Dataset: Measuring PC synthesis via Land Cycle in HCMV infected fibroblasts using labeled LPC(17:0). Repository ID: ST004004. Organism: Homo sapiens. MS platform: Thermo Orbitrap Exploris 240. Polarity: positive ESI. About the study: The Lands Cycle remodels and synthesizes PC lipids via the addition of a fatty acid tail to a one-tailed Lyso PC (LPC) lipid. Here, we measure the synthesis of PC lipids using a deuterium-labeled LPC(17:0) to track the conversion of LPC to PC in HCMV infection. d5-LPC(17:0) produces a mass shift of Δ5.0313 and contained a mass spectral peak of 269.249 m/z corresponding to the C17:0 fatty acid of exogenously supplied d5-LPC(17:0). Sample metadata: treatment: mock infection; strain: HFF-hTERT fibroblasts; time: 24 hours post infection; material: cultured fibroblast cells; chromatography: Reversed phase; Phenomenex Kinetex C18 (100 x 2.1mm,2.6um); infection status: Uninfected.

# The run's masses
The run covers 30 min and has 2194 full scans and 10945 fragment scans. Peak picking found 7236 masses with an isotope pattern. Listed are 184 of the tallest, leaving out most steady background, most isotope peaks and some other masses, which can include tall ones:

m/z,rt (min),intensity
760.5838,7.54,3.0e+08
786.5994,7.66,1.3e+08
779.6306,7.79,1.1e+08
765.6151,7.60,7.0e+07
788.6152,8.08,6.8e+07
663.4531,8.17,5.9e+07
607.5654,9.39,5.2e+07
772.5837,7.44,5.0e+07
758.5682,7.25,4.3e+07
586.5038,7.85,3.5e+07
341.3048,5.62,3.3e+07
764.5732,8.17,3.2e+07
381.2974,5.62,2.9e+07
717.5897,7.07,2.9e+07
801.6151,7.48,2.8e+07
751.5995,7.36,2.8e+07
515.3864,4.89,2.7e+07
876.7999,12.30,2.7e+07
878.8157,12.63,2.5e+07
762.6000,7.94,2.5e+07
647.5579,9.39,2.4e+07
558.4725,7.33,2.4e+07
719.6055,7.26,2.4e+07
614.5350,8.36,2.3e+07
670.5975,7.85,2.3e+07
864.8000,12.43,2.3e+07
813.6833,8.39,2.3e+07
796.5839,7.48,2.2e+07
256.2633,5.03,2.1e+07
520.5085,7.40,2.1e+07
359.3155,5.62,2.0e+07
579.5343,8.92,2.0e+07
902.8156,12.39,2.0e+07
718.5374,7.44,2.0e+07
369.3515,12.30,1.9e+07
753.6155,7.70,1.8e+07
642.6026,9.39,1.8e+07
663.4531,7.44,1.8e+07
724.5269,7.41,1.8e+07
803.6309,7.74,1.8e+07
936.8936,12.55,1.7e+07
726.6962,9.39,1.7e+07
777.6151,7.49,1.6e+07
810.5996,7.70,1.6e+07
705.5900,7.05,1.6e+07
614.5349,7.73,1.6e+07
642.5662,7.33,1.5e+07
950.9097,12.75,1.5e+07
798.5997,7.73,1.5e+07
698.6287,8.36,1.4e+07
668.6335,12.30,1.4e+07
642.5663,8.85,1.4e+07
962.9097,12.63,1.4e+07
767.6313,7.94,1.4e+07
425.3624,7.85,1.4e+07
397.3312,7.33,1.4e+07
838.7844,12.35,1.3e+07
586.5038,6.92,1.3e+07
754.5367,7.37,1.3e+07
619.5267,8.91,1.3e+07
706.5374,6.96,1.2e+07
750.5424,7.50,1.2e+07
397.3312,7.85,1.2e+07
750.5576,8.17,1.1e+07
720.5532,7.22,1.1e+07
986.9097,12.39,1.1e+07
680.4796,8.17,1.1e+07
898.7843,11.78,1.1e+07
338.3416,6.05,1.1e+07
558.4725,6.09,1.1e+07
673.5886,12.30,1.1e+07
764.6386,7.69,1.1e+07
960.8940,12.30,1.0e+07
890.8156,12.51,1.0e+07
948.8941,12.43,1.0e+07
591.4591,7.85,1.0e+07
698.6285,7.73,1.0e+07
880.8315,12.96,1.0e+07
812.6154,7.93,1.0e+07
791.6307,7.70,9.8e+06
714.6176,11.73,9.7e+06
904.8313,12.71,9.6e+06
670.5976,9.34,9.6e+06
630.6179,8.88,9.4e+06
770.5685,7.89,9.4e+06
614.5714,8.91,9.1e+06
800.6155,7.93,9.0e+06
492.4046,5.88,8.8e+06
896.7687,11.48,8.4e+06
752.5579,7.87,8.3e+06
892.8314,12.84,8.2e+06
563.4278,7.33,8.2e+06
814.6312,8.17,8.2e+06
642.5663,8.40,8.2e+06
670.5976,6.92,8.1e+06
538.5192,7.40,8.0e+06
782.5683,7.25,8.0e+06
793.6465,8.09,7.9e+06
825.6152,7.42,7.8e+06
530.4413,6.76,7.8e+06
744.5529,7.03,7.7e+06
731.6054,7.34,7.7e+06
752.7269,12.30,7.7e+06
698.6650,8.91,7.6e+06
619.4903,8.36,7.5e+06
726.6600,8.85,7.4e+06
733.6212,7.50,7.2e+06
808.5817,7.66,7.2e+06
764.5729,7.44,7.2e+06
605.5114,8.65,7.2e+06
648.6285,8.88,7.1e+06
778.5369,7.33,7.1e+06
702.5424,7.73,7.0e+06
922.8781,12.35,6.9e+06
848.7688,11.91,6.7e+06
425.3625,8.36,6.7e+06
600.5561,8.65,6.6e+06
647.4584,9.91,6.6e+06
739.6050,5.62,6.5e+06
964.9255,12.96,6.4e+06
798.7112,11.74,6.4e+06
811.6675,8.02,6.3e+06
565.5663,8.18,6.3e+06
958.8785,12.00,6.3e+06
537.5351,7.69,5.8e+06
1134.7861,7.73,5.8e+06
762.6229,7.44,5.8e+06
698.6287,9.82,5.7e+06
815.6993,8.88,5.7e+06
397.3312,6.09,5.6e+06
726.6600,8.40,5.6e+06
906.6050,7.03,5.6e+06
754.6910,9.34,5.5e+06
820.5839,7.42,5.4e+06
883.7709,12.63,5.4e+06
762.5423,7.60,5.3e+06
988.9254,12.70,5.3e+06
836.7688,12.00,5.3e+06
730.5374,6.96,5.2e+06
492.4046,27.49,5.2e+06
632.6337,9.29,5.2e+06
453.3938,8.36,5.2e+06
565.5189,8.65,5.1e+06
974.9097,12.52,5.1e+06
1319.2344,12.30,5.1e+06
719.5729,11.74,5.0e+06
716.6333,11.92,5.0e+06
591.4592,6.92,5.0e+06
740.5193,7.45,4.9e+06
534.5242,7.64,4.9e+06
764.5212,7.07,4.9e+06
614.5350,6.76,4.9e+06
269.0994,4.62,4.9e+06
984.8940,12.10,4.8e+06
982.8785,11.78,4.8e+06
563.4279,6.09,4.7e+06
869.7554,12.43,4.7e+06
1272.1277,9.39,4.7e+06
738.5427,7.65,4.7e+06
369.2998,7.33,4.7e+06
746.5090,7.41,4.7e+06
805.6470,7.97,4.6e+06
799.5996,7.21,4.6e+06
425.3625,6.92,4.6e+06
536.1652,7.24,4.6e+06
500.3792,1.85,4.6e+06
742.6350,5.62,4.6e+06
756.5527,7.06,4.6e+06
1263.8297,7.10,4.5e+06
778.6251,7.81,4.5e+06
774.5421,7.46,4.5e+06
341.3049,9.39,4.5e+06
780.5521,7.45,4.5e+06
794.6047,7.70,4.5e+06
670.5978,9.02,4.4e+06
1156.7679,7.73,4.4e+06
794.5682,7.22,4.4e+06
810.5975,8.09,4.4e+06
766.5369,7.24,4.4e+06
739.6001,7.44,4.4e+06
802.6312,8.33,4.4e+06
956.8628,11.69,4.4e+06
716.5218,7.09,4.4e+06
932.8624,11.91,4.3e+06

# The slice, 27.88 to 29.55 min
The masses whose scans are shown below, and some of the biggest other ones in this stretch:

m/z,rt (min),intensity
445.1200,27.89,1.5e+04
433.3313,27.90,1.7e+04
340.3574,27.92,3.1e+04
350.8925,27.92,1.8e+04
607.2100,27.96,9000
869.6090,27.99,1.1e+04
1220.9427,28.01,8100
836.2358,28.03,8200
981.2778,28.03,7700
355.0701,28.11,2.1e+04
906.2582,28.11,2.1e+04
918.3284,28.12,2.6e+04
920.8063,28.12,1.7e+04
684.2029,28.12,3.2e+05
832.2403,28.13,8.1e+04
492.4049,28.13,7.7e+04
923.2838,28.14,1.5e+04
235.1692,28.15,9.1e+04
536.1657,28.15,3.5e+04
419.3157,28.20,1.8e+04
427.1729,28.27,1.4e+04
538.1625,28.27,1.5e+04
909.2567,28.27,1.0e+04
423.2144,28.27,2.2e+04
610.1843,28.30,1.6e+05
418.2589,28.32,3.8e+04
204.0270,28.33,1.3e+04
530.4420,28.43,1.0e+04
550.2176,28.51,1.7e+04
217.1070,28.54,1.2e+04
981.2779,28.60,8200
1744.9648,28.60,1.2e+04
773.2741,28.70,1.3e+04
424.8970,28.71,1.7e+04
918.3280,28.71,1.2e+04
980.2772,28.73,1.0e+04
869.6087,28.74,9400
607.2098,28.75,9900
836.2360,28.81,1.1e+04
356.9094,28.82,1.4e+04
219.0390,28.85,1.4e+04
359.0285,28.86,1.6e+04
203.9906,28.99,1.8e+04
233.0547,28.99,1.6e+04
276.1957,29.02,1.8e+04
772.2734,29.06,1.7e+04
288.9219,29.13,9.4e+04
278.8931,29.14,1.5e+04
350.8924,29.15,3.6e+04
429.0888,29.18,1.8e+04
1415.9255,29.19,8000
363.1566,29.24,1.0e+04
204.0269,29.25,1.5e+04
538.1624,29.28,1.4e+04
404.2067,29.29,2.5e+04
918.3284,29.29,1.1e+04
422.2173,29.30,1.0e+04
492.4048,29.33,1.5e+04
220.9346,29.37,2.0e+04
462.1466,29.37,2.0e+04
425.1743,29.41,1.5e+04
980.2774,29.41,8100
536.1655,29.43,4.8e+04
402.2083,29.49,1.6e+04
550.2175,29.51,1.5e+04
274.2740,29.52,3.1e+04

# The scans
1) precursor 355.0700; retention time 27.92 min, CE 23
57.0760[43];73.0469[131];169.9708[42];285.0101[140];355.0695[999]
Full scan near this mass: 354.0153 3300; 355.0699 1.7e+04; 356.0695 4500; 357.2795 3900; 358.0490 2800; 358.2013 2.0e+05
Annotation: Reads as siloxane background ion. A better scan would help confirm this.

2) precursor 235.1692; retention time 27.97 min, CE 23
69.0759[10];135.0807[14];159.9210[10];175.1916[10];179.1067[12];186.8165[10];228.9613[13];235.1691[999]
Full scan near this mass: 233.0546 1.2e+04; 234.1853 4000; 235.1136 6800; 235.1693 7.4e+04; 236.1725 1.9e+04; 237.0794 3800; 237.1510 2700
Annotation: Best ion formula, uncertain: C15H23O2+.

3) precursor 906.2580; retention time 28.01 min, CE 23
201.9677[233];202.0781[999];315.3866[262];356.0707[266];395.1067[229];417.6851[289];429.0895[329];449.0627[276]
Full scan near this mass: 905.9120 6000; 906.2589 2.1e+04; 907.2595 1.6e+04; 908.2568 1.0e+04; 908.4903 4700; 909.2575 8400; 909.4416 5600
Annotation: Reads as siloxane background ion. A better scan would help confirm this.

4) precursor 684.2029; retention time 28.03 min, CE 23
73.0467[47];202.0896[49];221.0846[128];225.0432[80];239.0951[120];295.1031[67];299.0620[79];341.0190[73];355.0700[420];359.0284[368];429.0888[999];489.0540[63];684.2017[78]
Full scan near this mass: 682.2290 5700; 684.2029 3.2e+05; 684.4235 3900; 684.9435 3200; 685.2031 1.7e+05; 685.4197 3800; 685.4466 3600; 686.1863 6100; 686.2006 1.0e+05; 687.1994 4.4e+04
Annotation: Reads as siloxane background ion.

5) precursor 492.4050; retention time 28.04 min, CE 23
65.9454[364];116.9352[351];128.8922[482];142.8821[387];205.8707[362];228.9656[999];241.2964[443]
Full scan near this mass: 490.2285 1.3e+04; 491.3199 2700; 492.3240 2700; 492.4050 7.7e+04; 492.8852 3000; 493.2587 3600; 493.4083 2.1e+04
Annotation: Best ion formula, uncertain: C30H54NO4+. A better scan would help confirm this. Much of the strong signal is not assigned to this ion.

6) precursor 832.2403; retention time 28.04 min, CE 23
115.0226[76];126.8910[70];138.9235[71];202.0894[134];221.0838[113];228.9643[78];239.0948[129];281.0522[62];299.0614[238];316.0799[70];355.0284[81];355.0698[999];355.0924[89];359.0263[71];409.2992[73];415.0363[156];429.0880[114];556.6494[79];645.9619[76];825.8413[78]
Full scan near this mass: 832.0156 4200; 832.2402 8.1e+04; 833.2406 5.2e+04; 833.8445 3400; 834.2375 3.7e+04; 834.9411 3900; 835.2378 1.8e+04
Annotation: Reads as siloxane background ion. A better scan would help confirm this.

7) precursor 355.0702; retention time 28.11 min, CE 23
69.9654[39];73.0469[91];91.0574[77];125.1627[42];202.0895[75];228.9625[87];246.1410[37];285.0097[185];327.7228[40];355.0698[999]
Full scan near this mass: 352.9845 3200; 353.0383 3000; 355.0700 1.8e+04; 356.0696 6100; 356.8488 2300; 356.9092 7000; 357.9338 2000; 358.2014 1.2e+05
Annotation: Reads as siloxane background ion.

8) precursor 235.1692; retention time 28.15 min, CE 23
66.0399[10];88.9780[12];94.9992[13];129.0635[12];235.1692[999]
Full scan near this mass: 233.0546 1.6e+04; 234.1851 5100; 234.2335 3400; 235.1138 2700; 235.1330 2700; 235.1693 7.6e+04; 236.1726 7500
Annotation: The ion is C15H23O2+. A better scan would help confirm this.

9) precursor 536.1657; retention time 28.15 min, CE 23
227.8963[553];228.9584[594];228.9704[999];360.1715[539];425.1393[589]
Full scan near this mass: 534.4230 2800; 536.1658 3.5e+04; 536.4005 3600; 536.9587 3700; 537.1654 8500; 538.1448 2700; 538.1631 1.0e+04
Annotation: Reads as siloxane background ion. A better scan would help confirm this.

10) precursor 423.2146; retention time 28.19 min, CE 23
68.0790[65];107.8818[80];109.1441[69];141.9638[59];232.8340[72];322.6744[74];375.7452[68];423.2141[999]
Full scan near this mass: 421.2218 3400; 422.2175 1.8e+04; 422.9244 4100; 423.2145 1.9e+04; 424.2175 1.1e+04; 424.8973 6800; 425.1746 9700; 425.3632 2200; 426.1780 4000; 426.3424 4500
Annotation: Best ion formula, uncertain: C24H32NaO5+. This ion alone may not settle the call.

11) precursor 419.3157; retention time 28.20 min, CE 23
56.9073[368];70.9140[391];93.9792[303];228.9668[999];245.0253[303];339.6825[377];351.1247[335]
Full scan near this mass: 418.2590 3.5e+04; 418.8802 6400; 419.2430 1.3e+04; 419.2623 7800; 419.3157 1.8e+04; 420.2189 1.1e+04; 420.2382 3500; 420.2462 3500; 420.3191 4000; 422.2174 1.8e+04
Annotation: Best ion formula, uncertain: C26H43O4+. A better scan would help confirm this. Much of the strong signal is not assigned to this ion. The spectrum may be mixed.

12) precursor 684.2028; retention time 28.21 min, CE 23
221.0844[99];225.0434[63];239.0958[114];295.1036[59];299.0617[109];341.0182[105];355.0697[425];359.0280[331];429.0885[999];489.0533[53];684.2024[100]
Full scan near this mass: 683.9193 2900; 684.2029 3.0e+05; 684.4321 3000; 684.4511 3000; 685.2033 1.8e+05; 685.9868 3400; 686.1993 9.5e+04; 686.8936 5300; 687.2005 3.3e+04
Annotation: Reads as siloxane background ion.

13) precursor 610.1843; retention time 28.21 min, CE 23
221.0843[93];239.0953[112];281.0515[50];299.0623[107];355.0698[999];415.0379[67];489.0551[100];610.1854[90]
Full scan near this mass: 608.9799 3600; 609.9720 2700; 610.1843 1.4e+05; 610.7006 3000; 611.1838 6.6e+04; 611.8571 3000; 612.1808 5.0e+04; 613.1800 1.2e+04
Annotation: Reads as siloxane background ion.

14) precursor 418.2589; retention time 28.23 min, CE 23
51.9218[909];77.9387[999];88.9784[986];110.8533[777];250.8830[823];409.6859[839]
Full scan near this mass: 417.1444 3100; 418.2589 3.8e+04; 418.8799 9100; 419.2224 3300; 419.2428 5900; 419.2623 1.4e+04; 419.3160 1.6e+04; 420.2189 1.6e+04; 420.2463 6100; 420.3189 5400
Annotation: Best ion formula, uncertain: C24H36NO5+. A better scan would help confirm this. Much of the strong signal is not assigned to this ion.

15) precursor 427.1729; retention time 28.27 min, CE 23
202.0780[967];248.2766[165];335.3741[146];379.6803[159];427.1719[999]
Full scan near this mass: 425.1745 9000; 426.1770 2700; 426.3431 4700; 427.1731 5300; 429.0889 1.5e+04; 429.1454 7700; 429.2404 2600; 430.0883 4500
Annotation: Best ion formula, uncertain: C22H28NaO7+. This ion alone may not settle the call.
Assigned peaks: 202.0780 C16H10+•; 427.1719 precursor

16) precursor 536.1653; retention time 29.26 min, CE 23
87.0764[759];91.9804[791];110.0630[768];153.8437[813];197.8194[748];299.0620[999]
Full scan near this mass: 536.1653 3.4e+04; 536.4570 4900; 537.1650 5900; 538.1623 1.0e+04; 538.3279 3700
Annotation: Reads as siloxane background ion. A better scan would help confirm this.

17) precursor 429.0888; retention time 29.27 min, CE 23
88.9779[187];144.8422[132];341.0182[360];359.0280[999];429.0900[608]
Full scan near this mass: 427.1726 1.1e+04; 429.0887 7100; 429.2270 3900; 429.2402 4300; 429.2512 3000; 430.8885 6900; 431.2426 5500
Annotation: Reads as siloxane background ion. A better scan would help confirm this. The spectrum may be mixed.

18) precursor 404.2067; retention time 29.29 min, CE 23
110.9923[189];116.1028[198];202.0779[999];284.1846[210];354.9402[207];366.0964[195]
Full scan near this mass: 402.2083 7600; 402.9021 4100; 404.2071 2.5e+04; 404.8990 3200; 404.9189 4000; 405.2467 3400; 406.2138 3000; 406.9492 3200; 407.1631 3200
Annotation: Ranked ion formulas (unconfirmed): C22H30NO6+, score 0.16.

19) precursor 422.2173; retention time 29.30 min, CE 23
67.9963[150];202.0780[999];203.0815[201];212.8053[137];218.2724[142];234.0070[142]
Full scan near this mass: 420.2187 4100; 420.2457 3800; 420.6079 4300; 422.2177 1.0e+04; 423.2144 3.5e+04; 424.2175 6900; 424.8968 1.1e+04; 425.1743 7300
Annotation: Best ion formula, uncertain: C22H32NO7+. A better scan would help confirm this.
Assigned peaks: 202.0780 C16H10+•

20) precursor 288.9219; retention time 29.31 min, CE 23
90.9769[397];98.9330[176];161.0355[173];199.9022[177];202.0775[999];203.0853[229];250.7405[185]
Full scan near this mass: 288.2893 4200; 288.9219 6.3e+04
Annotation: Reads as inorganic or metal-containing ion. A better scan would help confirm this.

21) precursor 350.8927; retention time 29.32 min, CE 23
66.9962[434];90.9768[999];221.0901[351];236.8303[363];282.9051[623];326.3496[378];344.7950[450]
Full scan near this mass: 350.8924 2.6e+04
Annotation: Reads as inorganic or metal-containing ion.

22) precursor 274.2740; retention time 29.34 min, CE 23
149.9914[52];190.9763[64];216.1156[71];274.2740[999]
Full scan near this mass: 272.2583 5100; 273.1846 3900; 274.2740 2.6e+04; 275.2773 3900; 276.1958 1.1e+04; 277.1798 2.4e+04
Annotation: Best ion formula, uncertain: C16H36NO2+.

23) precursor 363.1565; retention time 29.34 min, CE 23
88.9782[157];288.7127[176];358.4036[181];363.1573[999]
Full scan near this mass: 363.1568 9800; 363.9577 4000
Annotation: Best ion formula, uncertain: C21H24NaO4+. This ion alone may not settle the call.

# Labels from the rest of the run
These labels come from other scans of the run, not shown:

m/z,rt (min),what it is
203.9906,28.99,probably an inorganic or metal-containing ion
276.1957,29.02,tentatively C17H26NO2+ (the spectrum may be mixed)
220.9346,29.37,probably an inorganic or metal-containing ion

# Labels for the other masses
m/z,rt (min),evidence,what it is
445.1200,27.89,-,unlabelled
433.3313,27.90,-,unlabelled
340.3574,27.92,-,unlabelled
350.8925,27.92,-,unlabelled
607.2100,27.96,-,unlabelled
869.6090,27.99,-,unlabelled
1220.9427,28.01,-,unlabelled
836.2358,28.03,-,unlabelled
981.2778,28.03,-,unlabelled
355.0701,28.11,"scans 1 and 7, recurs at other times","probably a siloxane background ion (perhaps background, or a peak's tail)"
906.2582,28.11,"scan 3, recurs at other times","probably a siloxane background ion (perhaps background, or a peak's tail)"
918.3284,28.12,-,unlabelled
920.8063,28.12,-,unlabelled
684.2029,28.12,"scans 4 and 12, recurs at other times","probably a siloxane background ion (perhaps background, or a peak's tail)"
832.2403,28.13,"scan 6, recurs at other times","probably a siloxane background ion (perhaps background, or a peak's tail)"
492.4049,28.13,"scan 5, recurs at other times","tentatively C30H54NO4+ (the spectrum may be mixed) (perhaps background, or a peak's tail)"
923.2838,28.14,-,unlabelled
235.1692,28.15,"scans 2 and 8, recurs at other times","tentatively C15H23O2+ (perhaps background, or a peak's tail)"
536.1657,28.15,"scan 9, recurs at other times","probably a siloxane background ion (perhaps background, or a peak's tail)"
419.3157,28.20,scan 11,tentatively C26H43O4+ (the spectrum may be mixed)
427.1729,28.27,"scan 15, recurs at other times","tentatively C22H28NaO7+ (perhaps background, or a peak's tail)"
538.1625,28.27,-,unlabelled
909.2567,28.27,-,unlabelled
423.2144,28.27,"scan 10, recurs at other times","tentatively C24H32NaO5+ (perhaps background, or a peak's tail)"
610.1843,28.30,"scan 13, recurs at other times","probably a siloxane background ion (perhaps background, or a peak's tail)"
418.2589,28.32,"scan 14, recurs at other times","tentatively C24H36NO5+ (the spectrum may be mixed) (perhaps background, or a peak's tail)"
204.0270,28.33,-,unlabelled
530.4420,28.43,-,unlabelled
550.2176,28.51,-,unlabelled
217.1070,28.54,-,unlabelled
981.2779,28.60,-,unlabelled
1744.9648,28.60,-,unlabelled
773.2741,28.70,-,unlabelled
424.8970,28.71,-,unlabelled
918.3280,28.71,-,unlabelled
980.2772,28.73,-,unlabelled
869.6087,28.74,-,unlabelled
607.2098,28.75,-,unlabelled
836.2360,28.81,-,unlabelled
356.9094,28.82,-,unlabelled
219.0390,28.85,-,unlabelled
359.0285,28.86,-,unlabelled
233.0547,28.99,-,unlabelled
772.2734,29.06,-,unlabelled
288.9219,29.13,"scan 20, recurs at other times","probably an inorganic or metal-containing ion (perhaps background, or a peak's tail)"
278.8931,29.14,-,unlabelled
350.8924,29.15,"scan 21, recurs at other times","probably an inorganic or metal-containing ion (perhaps background, or a peak's tail)"
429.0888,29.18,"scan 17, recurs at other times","probably a siloxane background ion (perhaps background, or a peak's tail)"
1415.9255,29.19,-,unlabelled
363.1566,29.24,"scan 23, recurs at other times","tentatively C21H24NaO4+ (perhaps background, or a peak's tail)"
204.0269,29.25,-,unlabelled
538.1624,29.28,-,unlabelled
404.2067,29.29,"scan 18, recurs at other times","unlabelled (perhaps background, or a peak's tail)"
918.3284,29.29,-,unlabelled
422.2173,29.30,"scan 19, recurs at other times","tentatively C22H32NO7+ (perhaps background, or a peak's tail)"
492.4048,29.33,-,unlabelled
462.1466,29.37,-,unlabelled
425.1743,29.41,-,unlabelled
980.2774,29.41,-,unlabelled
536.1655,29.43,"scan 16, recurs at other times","probably a siloxane background ion (perhaps background, or a peak's tail)"
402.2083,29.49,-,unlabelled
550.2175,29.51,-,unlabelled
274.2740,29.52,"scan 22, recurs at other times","tentatively C16H36NO2+ (perhaps background, or a peak's tail)"